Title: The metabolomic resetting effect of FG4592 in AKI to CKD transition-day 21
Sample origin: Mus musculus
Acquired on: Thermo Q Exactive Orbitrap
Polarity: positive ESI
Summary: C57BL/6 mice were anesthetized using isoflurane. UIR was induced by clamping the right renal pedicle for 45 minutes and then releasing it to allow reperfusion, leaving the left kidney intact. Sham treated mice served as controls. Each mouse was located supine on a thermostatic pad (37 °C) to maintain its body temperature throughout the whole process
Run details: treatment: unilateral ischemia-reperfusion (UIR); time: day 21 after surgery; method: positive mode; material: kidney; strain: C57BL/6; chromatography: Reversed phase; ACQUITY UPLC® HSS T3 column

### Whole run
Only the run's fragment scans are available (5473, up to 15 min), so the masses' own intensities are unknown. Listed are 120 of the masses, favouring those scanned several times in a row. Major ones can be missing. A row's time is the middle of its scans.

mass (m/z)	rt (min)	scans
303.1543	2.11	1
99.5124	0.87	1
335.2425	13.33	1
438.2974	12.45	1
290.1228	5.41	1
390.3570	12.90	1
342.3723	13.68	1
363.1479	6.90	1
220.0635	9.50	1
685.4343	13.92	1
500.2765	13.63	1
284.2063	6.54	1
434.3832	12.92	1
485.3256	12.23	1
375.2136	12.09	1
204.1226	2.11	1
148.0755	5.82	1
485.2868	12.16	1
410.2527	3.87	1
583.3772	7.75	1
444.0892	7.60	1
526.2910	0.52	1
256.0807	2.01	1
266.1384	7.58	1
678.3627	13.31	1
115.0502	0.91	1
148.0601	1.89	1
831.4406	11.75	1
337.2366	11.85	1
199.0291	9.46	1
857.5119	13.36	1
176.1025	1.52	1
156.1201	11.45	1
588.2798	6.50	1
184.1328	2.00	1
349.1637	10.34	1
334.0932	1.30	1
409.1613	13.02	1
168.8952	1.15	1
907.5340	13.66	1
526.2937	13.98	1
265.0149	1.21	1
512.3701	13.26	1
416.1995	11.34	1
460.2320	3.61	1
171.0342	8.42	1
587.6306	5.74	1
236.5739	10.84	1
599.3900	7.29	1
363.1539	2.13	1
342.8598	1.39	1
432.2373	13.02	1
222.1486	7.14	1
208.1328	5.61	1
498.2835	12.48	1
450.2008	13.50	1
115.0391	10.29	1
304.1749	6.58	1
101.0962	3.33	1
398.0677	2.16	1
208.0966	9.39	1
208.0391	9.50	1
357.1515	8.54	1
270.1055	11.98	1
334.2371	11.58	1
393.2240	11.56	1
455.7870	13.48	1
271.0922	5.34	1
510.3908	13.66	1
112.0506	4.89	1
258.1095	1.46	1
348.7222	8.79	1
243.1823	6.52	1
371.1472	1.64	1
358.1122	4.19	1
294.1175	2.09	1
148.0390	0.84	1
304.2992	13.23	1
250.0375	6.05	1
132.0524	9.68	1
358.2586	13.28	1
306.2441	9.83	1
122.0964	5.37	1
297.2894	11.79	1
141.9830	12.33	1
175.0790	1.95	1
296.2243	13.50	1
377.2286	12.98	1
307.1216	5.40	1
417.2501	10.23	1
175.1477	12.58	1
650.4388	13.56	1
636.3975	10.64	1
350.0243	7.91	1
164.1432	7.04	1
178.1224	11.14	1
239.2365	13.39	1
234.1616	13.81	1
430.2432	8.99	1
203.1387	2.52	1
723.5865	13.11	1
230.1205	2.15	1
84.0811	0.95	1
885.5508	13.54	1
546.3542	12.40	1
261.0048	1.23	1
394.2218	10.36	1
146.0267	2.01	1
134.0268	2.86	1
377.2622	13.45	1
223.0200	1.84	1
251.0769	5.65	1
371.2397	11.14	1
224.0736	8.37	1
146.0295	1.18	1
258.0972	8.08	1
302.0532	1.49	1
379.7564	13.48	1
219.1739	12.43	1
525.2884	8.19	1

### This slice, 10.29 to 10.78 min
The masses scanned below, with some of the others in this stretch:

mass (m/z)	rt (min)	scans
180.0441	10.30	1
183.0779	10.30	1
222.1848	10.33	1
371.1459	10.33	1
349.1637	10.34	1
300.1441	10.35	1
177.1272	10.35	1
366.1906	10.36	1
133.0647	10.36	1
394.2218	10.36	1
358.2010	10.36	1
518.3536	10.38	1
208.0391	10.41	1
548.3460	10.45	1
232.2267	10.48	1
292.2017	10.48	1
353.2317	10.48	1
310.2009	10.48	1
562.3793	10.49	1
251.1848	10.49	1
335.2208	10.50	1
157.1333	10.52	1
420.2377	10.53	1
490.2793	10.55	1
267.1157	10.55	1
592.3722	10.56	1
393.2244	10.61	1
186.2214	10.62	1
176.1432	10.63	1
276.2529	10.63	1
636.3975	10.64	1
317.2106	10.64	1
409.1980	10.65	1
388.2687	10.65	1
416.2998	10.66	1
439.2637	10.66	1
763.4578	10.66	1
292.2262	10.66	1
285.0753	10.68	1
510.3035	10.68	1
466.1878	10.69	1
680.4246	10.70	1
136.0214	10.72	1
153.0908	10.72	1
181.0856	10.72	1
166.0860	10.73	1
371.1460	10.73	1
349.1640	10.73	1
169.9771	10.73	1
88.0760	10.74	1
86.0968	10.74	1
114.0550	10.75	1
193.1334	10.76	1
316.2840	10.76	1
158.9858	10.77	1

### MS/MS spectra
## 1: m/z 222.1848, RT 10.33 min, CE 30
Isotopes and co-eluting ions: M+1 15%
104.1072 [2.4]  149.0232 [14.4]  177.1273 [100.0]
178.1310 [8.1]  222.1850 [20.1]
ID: Composition C14H24NO+; not identified further. Estimated probability 1.00.
Peak formulas, by exact mass: 177.1273 C12H17O+ (loss of C2H7N); 222.1850 precursor

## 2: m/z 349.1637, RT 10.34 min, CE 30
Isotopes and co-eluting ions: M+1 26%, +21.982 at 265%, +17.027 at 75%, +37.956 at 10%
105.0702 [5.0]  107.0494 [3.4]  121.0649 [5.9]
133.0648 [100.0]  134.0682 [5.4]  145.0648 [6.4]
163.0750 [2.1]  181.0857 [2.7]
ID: Likely Bisphenol F Bis(2,3-dihydroxypropyl) Ether, OCC(O)COc1ccc(Cc2ccc(OCC(O)CO)cc2)cc1 or a close isomer (C19H24O6, [M+H]+). Estimated probability 0.78.
Possible structures for C19H24O6 [M+H]+ (probability): Bisphenol F Bis(2,3-dihydroxypropyl) Ether, OCC(O)COc1ccc(Cc2ccc(OCC(O)CO)cc2)cc1: 0.47; OC(COCOCC(O)COc1ccccc1)COc1ccccc1: 0.18; OCC(O)COc1ccccc1Cc1ccccc1OCC(O)CO: 0.03; none of these: 0.32
Peak formulas, by exact mass: 105.0702 C8H9+; 121.0649 C8H9O+; 133.0648 C9H9O+; 145.0648 C10H9O+

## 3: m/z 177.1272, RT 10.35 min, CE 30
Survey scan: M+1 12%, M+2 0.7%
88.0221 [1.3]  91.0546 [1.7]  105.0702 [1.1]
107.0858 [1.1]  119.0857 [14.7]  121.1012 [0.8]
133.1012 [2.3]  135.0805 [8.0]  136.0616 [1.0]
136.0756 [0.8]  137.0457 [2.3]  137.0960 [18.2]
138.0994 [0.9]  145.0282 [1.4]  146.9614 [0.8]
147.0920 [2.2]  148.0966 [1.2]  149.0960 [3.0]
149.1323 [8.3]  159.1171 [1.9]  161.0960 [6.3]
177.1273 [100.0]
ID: Composition C12H17O+; not identified further. Estimated probability 0.98.
Peak formulas, by exact mass: 91.0546 C7H7+ (loss of C5H10O); 105.0702 C8H9+ (loss of C4H8O); 107.0858 C8H11+ (loss of C4H6O); 119.0857 C9H11+ (loss of C3H6O); 121.1012 C9H13+ (loss of C3H4O); 133.1012 C10H13+ (loss of C2H4O); 135.0805 C9H11O+ (loss of C3H6); 137.0960 C9H13O+ (loss of C3H4); 149.0960 C10H13O+ (loss of C2H4); 149.1323 C11H17+ (loss of CO); 159.1171 C12H15+ (loss of H2O); 161.0960 C11H13O+ (loss of CH4); 177.1273 precursor

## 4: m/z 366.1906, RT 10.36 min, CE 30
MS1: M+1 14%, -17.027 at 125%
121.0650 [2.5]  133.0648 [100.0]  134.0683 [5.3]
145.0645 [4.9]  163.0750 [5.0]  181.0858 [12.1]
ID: Comes out with scan 2, and the two masses fit one molecule, C19H24O6, as [M+H]+ there and [M+NH4]+ here. So this ion is probably C19H28NO6+.
Possible structures for C19H24O6 [M+NH4]+ (probability): Bisphenol F Bis(2,3-dihydroxypropyl) Ether, OCC(O)COc1ccc(Cc2ccc(OCC(O)CO)cc2)cc1: 0.47; OC(COCOCC(O)COc1ccccc1)COc1ccccc1: 0.14; OCC(O)COc1ccccc1Cc1ccccc1OCC(O)CO: 0.04; none of these: 0.35
Peak formulas, by exact mass: 133.0648 C9H9O+; 145.0645 C10H9O+; 163.0750 C10H11O2+; 181.0858 C10H13O3+

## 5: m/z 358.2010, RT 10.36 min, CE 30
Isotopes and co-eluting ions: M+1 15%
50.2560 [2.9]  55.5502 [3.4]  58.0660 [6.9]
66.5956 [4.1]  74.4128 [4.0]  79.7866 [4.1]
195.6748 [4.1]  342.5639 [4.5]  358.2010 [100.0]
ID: Composition C21H28NO4+; not identified further. A better scan would help confirm this.

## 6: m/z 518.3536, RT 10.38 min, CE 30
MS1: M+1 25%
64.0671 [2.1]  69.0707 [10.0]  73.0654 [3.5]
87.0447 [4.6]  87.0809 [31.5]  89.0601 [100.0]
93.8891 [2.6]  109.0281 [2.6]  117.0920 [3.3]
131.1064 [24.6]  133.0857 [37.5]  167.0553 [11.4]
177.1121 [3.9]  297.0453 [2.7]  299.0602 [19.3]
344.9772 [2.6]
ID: C23H52NO11+; most likely C23H48O11 as [M+NH4]+. No structure assigned. Estimated probability 0.96. Likely class: Organooxygen compounds.
Possible structures for C23H48O11 [M+NH4]+ (probability): CCCOCCOCCOCCOCCOCCOCCOCCOCCOCCOCCO: 0.22; CC(C)OCCOCCOCCOCCOCCOCCOCCOCCOCCOCCO: 0.18; none of these: 0.60
Peak formulas, by exact mass: 69.0707 C5H9+; 87.0447 C4H7O2+; 87.0809 C5H11O+; 89.0601 C4H9O2+; 131.1064 C7H15O2+; 133.0857 C6H13O3+; 167.0553 C5H11O6+

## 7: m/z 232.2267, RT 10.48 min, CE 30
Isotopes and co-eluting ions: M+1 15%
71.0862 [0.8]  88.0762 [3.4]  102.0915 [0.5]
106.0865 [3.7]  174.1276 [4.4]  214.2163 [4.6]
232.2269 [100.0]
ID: Composition C13H30NO2+; not identified further. Estimated probability 1.00.
Peak formulas, by exact mass: 71.0862 C5H11+; 214.2163 C13H28NO+ (loss of H2O); 232.2269 precursor

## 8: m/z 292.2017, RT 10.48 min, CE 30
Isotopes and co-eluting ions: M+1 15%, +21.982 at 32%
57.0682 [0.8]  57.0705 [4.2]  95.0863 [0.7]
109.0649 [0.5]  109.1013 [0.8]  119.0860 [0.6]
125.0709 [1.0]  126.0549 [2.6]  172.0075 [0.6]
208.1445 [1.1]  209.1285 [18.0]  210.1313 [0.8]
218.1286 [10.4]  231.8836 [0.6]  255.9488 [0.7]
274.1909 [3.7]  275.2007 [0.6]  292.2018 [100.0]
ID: C16H26N3O2+; most likely C16H25N3O2 as [M+H]+. No structure assigned. Estimated probability 0.96. Likely class: Organonitrogen compounds.
Peak formulas, by exact mass: 57.0705 C4H9+; 109.1013 C8H13+; 125.0709 C6H9N2O+; 126.0549 C6H8NO2+; 208.1445 C11H18N3O+ (loss of C5H8O); 209.1285 C11H17N2O2+ (loss of C5H9N); 218.1286 C12H16N3O+ (loss of C4H10O); 274.1909 C16H24N3O+ (loss of H2O); 292.2018 precursor

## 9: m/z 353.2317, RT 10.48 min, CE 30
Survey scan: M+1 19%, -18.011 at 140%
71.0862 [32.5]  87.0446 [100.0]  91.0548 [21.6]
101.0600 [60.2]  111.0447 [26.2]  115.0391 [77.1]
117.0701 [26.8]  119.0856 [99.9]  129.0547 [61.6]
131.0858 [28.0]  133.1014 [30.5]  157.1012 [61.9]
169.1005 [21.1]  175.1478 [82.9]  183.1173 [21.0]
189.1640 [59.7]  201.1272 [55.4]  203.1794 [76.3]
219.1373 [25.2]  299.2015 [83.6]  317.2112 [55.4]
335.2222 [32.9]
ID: Composition C20H33O5+; not identified further. Estimated probability 1.00.
Peak formulas, by exact mass: 71.0862 C5H11+; 87.0446 C4H7O2+; 91.0548 C7H7+; 101.0600 C5H9O2+; 111.0447 C6H7O2+; 115.0391 C5H7O3+; 117.0701 C9H9+; 119.0856 C9H11+; 129.0547 C6H9O3+; 131.0858 C10H11+; 133.1014 C10H13+; 157.1012 C12H13+; 175.1478 C13H19+; 183.1173 C14H15+; 189.1640 C14H21+; 203.1794 C15H23+; 299.2015 C20H27O2+ (loss of 3 H2O); 317.2112 C20H29O3+ (loss of 2 H2O); 335.2222 C20H31O4+ (loss of H2O)

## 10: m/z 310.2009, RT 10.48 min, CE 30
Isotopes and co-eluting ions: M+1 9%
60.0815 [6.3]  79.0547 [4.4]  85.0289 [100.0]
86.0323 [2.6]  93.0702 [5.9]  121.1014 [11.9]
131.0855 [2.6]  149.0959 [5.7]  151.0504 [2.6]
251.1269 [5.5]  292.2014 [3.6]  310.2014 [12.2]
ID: CAR 10:3, C17H27NO4, [M+H]+; acylcarnitine by its class-specific fragments.
Peak formulas, by exact mass: 60.0815 C3H10N+; 79.0547 C6H7+; 85.0289 C4H5O2+; 93.0702 C7H9+; 121.1014 C9H13+; 149.0959 C10H13O+; 310.2014 precursor

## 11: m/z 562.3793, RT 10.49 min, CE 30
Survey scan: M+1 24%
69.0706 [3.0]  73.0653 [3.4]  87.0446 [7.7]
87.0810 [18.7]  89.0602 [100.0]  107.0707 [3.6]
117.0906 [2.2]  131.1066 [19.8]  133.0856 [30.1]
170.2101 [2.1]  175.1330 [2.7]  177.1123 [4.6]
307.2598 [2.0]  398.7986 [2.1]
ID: C25H56NO12+; most likely C25H52O12 as [M+NH4]+. No structure assigned. Estimated probability 0.98. Likely class: Organooxygen compounds.
Possible structures for C25H52O12 [M+NH4]+ (probability): CCCOCCOCCOCCOCCOCCOCCOCCOCCOCCOCCOCCO: 0.43; CC(C)OCCOCCOCCOCCOCCOCCOCCOCCOCCOCCOCCO: 0.24; none of these: 0.33
Peak formulas, by exact mass: 87.0446 C4H7O2+; 87.0810 C5H11O+; 89.0602 C4H9O2+; 131.1066 C7H15O2+; 133.0856 C6H13O3+; 177.1123 C8H17O4+

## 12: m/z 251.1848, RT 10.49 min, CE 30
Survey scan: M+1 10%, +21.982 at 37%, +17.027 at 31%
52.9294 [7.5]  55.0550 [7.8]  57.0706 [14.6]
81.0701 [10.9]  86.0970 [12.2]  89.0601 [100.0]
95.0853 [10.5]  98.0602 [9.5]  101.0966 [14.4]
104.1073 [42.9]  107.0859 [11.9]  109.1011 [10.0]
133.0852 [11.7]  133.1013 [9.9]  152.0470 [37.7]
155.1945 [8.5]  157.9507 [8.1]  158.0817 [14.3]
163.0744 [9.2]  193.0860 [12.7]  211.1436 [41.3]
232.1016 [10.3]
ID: By mass alone: 133.1013 C10H13+, 107.0859 C8H11+, 104.1073 C5H14NO+, 101.0966 C6H13O+, 98.0602 C5H8NO+, 89.0601 C4H9O2+, 86.0970 C5H12N+, 81.0701 C6H9+. Often a marker: 104.1073 (choline), 89.0601 (polyethylene glycol unit); isomers are possible. Formula: undetermined. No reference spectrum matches.

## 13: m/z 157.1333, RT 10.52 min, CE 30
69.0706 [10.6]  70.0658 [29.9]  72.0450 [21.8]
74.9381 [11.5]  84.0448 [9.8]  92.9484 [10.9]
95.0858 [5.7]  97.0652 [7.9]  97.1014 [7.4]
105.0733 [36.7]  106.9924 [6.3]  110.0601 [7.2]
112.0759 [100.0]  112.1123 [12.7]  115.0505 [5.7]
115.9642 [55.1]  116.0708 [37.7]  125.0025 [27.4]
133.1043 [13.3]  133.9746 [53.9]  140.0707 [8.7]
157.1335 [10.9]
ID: C8H17N2O+; most likely C8H16N2O as [M+H]+. No structure assigned. Some main peaks are unassigned, so the spectrum may be mixed. The spectrum may be mixed.

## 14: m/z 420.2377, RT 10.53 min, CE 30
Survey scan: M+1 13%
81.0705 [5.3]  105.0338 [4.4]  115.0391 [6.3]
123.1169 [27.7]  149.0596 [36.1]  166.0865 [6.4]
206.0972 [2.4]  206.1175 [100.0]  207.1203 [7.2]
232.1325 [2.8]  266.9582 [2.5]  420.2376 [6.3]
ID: Tentative formulas, best first: C23H34NO6+ 0.82. If C23H34NO6+: fragments: 206.1175 C12H16NO2+, 166.0865 C9H12NO2+, 149.0596 C9H9O2+, 123.1169 C9H15+, 115.0391 C5H7O3+, 105.0338 C7H5O+, 81.0705 C6H9+. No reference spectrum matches.

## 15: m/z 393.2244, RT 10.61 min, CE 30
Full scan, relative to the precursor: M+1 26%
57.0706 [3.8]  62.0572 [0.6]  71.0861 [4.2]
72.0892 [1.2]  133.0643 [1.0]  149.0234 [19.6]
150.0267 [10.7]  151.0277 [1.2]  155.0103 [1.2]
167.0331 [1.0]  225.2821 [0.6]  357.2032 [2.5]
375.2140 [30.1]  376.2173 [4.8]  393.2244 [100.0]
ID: C20H34NaO6+; most likely C20H34O6 as [M+Na]+. No structure assigned. Estimated probability 0.93.
Peak formulas, by exact mass: 57.0706 C4H9+; 71.0861 C5H11+; 149.0234 C8H5O3+; 375.2140 C20H32NaO5+ (loss of H2O); 393.2244 precursor

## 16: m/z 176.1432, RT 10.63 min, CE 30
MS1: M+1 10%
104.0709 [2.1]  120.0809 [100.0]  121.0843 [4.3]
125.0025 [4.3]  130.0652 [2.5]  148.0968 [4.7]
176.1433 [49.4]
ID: Composition C12H18N+; not identified further. Estimated probability 1.00.
Peak formulas, by exact mass: 120.0809 C8H10N+ (loss of C4H8); 176.1433 precursor

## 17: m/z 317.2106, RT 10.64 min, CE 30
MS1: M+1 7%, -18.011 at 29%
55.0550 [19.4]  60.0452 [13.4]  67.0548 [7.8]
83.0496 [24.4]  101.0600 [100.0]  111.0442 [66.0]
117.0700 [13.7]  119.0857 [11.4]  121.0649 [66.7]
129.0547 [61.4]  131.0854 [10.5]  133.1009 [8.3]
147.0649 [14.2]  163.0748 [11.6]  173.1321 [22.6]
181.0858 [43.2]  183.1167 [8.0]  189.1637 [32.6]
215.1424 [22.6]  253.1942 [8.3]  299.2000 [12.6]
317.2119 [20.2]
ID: Composition C20H29O3+; not identified further. Estimated probability 1.00.
Peak formulas, by exact mass: 55.0550 C4H7+; 67.0548 C5H7+; 83.0496 C5H7O+; 101.0600 C5H9O2+; 111.0442 C6H7O2+; 117.0700 C9H9+; 119.0857 C9H11+; 121.0649 C8H9O+; 129.0547 C6H9O3+; 131.0854 C10H11+; 133.1009 C10H13+; 163.0748 C10H11O2+; 173.1321 C13H17+; 181.0858 C10H13O3+; 183.1167 C14H15+; 189.1637 C14H21+; 299.2000 C20H27O2+ (loss of H2O); 317.2119 precursor

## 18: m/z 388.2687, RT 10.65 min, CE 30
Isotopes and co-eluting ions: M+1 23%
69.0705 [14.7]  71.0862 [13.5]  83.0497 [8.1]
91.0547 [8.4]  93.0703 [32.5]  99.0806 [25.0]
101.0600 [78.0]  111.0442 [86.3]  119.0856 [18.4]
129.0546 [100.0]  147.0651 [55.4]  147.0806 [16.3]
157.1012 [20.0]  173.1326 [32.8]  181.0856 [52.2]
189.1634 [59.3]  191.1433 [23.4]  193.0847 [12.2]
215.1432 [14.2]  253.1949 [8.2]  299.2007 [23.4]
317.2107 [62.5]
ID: Comes out with scan 15, and together they fit one molecule, C20H34O6, as [M+Na]+ there and [M+NH4]+ here. [M+NH4]+ of C20H34O6; best candidate, uncertain: 6-keto-PGF1a, CCCCCC(O)C=CC1C(O)CC(O)C1CC(=O)CCCCC(=O)O. Estimated probability 0.58. Likely class: Fatty Acyls.
Possible structures for C20H34O6 [M+NH4]+ (probability): 6-keto-PGF1a, CCCCCC(O)C=CC1C(O)CC(O)C1CC(=O)CCCCC(=O)O: 0.58; CCCCCC(O)C=CC1C(O)CC2OC(C(O)CCCC(=O)O)CC21: 0.05; CCCCCC=CCC(O)C=CC(O)C1CC(O)C(CCCC(=O)O)O1: 0.04; none of these: 0.33
Peak formulas, by exact mass: 69.0705 C5H9+; 71.0862 C5H11+; 83.0497 C5H7O+; 91.0547 C7H7+; 93.0703 C7H9+; 99.0806 C6H11O+; 101.0600 C5H9O2+; 111.0442 C6H7O2+; 119.0856 C9H11+; 129.0546 C6H9O3+; 147.0651 C6H11O4+; 147.0806 C10H11O+; 157.1012 C12H13+; 173.1326 C13H17+; 181.0856 C10H13O3+; 189.1634 C14H21+; 191.1433 C13H19O+; 253.1949 C19H25+; 299.2007 C20H27O2+; 317.2107 C20H29O3+

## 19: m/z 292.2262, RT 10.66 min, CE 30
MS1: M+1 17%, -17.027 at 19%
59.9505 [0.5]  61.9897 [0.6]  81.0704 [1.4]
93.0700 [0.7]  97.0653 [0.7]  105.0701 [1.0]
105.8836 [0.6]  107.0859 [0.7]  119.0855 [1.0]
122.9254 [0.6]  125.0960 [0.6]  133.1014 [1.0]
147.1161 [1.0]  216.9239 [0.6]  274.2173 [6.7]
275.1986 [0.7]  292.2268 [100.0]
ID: Composition C18H30NO2+; not identified further. Estimated probability 0.99.
Peak formulas, by exact mass: 81.0704 C6H9+; 93.0700 C7H9+; 97.0653 C6H9O+; 105.0701 C8H9+; 107.0859 C8H11+; 119.0855 C9H11+; 125.0960 C8H13O+; 133.1014 C10H13+; 274.2173 C18H28NO+ (loss of H2O); 292.2268 precursor

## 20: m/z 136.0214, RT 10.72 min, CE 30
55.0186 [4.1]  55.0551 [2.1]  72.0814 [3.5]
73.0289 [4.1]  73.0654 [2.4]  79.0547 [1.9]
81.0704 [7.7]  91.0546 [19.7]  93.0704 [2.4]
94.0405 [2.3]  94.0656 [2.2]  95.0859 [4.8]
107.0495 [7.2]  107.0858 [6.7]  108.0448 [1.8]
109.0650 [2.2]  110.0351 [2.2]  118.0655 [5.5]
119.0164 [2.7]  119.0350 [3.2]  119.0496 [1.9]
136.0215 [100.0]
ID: Best ion formula, uncertain: C7H6NS+. This spectrum alone may not be enough to confirm it. The spectrum may be mixed.

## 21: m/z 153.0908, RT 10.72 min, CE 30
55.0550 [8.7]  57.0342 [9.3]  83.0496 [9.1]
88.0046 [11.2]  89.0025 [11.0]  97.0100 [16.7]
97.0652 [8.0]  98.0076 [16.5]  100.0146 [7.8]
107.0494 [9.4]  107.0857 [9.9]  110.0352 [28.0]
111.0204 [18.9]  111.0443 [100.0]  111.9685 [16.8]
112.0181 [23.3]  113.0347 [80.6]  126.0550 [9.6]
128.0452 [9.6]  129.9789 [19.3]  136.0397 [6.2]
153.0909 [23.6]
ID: C9H13O2+; most likely C9H12O2 as [M+H]+. No structure assigned. The spectrum may be mixed.

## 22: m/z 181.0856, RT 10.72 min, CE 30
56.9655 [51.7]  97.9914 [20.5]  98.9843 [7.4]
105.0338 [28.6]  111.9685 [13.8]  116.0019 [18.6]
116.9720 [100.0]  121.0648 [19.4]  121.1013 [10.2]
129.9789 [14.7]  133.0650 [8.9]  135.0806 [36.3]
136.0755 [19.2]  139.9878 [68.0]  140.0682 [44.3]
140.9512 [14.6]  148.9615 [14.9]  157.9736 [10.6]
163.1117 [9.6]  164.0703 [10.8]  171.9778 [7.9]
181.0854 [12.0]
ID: Composition C10H13O3+; not identified further. A better scan would help confirm this. Some main peaks are unassigned, so the spectrum may be mixed. The spectrum may be mixed.

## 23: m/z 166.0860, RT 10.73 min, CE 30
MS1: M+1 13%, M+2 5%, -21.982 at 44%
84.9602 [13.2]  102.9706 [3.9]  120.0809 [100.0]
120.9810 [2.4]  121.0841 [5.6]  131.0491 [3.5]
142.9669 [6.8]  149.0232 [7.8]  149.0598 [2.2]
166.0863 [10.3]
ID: Likely Phenylalanine, NC(Cc1ccccc1)C(=O)O (C9H11NO2, [M+H]+). A better scan would help confirm this. Estimated probability 0.80.
Possible structures for C9H11NO2 [M+H]+ (probability): Phenylalanine, NC(Cc1ccccc1)C(=O)O: 0.80; none of these: 0.20
Peak formulas, by exact mass: 120.0809 C8H10N+ phenylalanine immonium; 166.0863 precursor

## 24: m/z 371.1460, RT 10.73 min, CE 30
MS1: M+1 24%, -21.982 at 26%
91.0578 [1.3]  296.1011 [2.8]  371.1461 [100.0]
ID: Composition C19H24NaO6+; not identified further. This ion alone may not settle the call.

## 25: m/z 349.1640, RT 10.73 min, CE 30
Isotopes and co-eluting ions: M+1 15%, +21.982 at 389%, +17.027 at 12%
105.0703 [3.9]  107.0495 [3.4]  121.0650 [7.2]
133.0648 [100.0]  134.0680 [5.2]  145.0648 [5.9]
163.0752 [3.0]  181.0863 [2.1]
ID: Likely Bisphenol F Bis(2,3-dihydroxypropyl) Ether, OCC(O)COc1ccc(Cc2ccc(OCC(O)CO)cc2)cc1 or a close isomer (C19H24O6, [M+H]+). Estimated probability 0.78.
Possible structures for C19H24O6 [M+H]+ (probability): Bisphenol F Bis(2,3-dihydroxypropyl) Ether, OCC(O)COc1ccc(Cc2ccc(OCC(O)CO)cc2)cc1: 0.47; OC(COCOCC(O)COc1ccccc1)COc1ccccc1: 0.18; OCC(O)COc1ccccc1Cc1ccccc1OCC(O)CO: 0.03; none of these: 0.32
Peak formulas, by exact mass: 121.0650 C8H9O+; 133.0648 C9H9O+; 145.0648 C10H9O+

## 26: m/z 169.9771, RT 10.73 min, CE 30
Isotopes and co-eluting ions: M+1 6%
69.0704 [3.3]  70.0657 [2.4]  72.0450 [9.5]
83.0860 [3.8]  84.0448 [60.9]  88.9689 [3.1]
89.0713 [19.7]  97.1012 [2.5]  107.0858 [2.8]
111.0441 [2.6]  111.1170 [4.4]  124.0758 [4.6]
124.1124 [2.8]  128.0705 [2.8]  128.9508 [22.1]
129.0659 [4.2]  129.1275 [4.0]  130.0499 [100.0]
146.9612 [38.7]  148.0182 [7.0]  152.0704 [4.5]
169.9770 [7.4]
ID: Reads as iron adduct ion (FeC4H6N2O2+). Estimated probability 0.97.

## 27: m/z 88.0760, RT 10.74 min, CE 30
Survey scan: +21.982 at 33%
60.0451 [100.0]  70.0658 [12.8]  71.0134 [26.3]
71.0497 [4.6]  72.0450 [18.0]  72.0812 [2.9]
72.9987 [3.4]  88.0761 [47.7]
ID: C4H10NO+; most likely C4H9NO as [M+H]+. No structure assigned. Estimated probability 0.77.
Possible structures for C4H9NO [M+H]+ (probability): N-ethylacetamide, CCNC(C)=O: 0.37; Butyramide, CCCC(N)=O: 0.08; none of these: 0.55
Peak formulas, by exact mass: 60.0451 C2H6NO+ (loss of C2H4); 70.0658 C4H8N+ (loss of H2O); 71.0497 C4H7O+ (loss of NH3); 72.0450 C3H6NO+ (loss of CH4); 88.0761 precursor

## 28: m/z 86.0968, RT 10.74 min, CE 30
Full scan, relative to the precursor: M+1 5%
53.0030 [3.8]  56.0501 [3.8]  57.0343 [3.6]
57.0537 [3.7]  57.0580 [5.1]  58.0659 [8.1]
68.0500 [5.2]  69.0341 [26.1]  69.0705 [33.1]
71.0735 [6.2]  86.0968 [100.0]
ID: Precursor loses NH3 to 69.0705, C2H4 to 58.0659. By mass alone: 69.0705 C5H9+, 56.0501 C3H6N+. Formula: undetermined. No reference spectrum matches.

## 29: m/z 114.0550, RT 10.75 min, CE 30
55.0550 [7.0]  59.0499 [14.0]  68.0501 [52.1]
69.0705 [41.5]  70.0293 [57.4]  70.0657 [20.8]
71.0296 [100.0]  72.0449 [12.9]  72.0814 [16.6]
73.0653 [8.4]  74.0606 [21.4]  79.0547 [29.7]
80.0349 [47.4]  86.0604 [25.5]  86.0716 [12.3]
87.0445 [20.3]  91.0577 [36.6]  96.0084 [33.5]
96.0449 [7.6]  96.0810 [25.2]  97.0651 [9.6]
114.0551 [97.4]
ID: C5H8NO2+; most likely C5H7NO2 as [M+H]+. No structure assigned. The spectrum may be mixed.

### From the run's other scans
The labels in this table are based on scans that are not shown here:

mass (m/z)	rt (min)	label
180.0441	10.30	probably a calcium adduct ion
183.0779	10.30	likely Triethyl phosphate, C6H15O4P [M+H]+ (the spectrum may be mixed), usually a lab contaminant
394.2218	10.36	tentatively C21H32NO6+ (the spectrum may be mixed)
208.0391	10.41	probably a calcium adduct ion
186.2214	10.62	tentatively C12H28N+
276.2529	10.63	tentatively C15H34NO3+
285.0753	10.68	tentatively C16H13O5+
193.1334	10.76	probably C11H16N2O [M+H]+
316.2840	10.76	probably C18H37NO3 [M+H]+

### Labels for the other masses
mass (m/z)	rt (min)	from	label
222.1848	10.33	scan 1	C14H24NO+
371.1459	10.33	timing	probably [M+Na]+ of the molecule that gives 349.1637 (likely Bisphenol F Bis(2,3-dihydroxypropyl) Ether or an isomer)
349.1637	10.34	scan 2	likely Bisphenol F Bis(2,3-dihydroxypropyl) Ether or an isomer, C19H24O6 [M+H]+
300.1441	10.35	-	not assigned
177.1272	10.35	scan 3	C12H17O+
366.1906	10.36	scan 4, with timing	probably [M+NH4]+ of the molecule that gives 349.1637 (likely Bisphenol F Bis(2,3-dihydroxypropyl) Ether or an isomer)
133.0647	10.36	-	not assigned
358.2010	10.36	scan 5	probably C21H28NO4+
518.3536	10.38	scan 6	probably C23H48O11 [M+NH4]+
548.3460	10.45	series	likely a PEG-type polymer or detergent, one of a series with steps of C2H4O
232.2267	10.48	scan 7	C13H30NO2+
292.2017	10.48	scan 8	probably C16H25N3O2 [M+H]+
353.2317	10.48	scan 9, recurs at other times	C20H33O5+ (perhaps background, or a peak's tail)
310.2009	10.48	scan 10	CAR 10:3, C17H27NO4 [M+H]+
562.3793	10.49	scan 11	probably C25H52O12 [M+NH4]+
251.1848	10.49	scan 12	not assigned
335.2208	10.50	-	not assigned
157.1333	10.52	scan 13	probably C8H16N2O [M+H]+ (the spectrum may be mixed)
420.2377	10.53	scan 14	not assigned
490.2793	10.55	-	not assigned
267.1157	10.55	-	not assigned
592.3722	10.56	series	likely a PEG-type polymer or detergent, one of a series with steps of C2H4O
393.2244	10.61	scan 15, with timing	probably [M+Na]+ of the molecule that gives 388.2687 (tentatively 6-keto-PGF1a)
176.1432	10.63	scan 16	C12H18N+
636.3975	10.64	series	likely a PEG-type polymer or detergent, one of a series with steps of C2H4O
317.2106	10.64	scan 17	C20H29O3+
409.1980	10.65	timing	probably [M+K]+ of the molecule that gives 388.2687 (tentatively 6-keto-PGF1a)
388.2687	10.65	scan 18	tentatively 6-keto-PGF1a, C20H34O6 [M+NH4]+
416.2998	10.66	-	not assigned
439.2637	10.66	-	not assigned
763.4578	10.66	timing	probably [2M+Na]+ of the molecule that gives 388.2687 (tentatively 6-keto-PGF1a)
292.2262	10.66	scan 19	C18H30NO2+
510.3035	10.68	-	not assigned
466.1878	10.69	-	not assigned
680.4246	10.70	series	likely a PEG-type polymer or detergent, one of a series with steps of C2H4O
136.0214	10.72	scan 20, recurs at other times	tentatively C7H6NS+ (the spectrum may be mixed) (perhaps background, or a peak's tail)
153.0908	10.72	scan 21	probably C9H12O2 [M+H]+ (the spectrum may be mixed)
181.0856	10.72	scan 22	probably C10H13O3+ (the spectrum may be mixed)
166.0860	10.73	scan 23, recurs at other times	likely Phenylalanine, C9H11NO2 [M+H]+ (perhaps background, or a peak's tail)
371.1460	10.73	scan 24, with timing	probably [M+Na]+ of the molecule that gives 349.1640 (likely Bisphenol F Bis(2,3-dihydroxypropyl) Ether or an isomer)
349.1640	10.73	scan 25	likely Bisphenol F Bis(2,3-dihydroxypropyl) Ether or an isomer, C19H24O6 [M+H]+
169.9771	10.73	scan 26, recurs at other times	probably an iron adduct ion (perhaps background, or a peak's tail)
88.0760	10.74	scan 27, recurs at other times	probably C4H9NO [M+H]+ (perhaps background, or a peak's tail)
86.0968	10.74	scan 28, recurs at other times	not assigned (perhaps background, or a peak's tail)
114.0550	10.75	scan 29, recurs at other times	probably C5H7NO2 [M+H]+ (the spectrum may be mixed) (perhaps background, or a peak's tail)
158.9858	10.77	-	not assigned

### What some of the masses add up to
- At 10.34 min, 3 masses probably come from one molecule, likely Bisphenol F Bis(2,3-dihydroxypropyl) Ether or an isomer (C19H24O6): 349.1637 [M+H]+, 371.1459 [M+Na]+ and 366.1906 [M+NH4]+.
- At 10.65 min, 4 masses probably come from one molecule, tentatively 6-keto-PGF1a (C20H34O6): 388.2687 [M+NH4]+, 393.2244 [M+Na]+, 409.1980 [M+K]+ and 763.4578 [2M+Na]+.
- At 10.73 min, 2 masses probably come from one molecule, likely Bisphenol F Bis(2,3-dihydroxypropyl) Ether or an isomer (C19H24O6): 349.1640 [M+H]+ and 371.1460 [M+Na]+.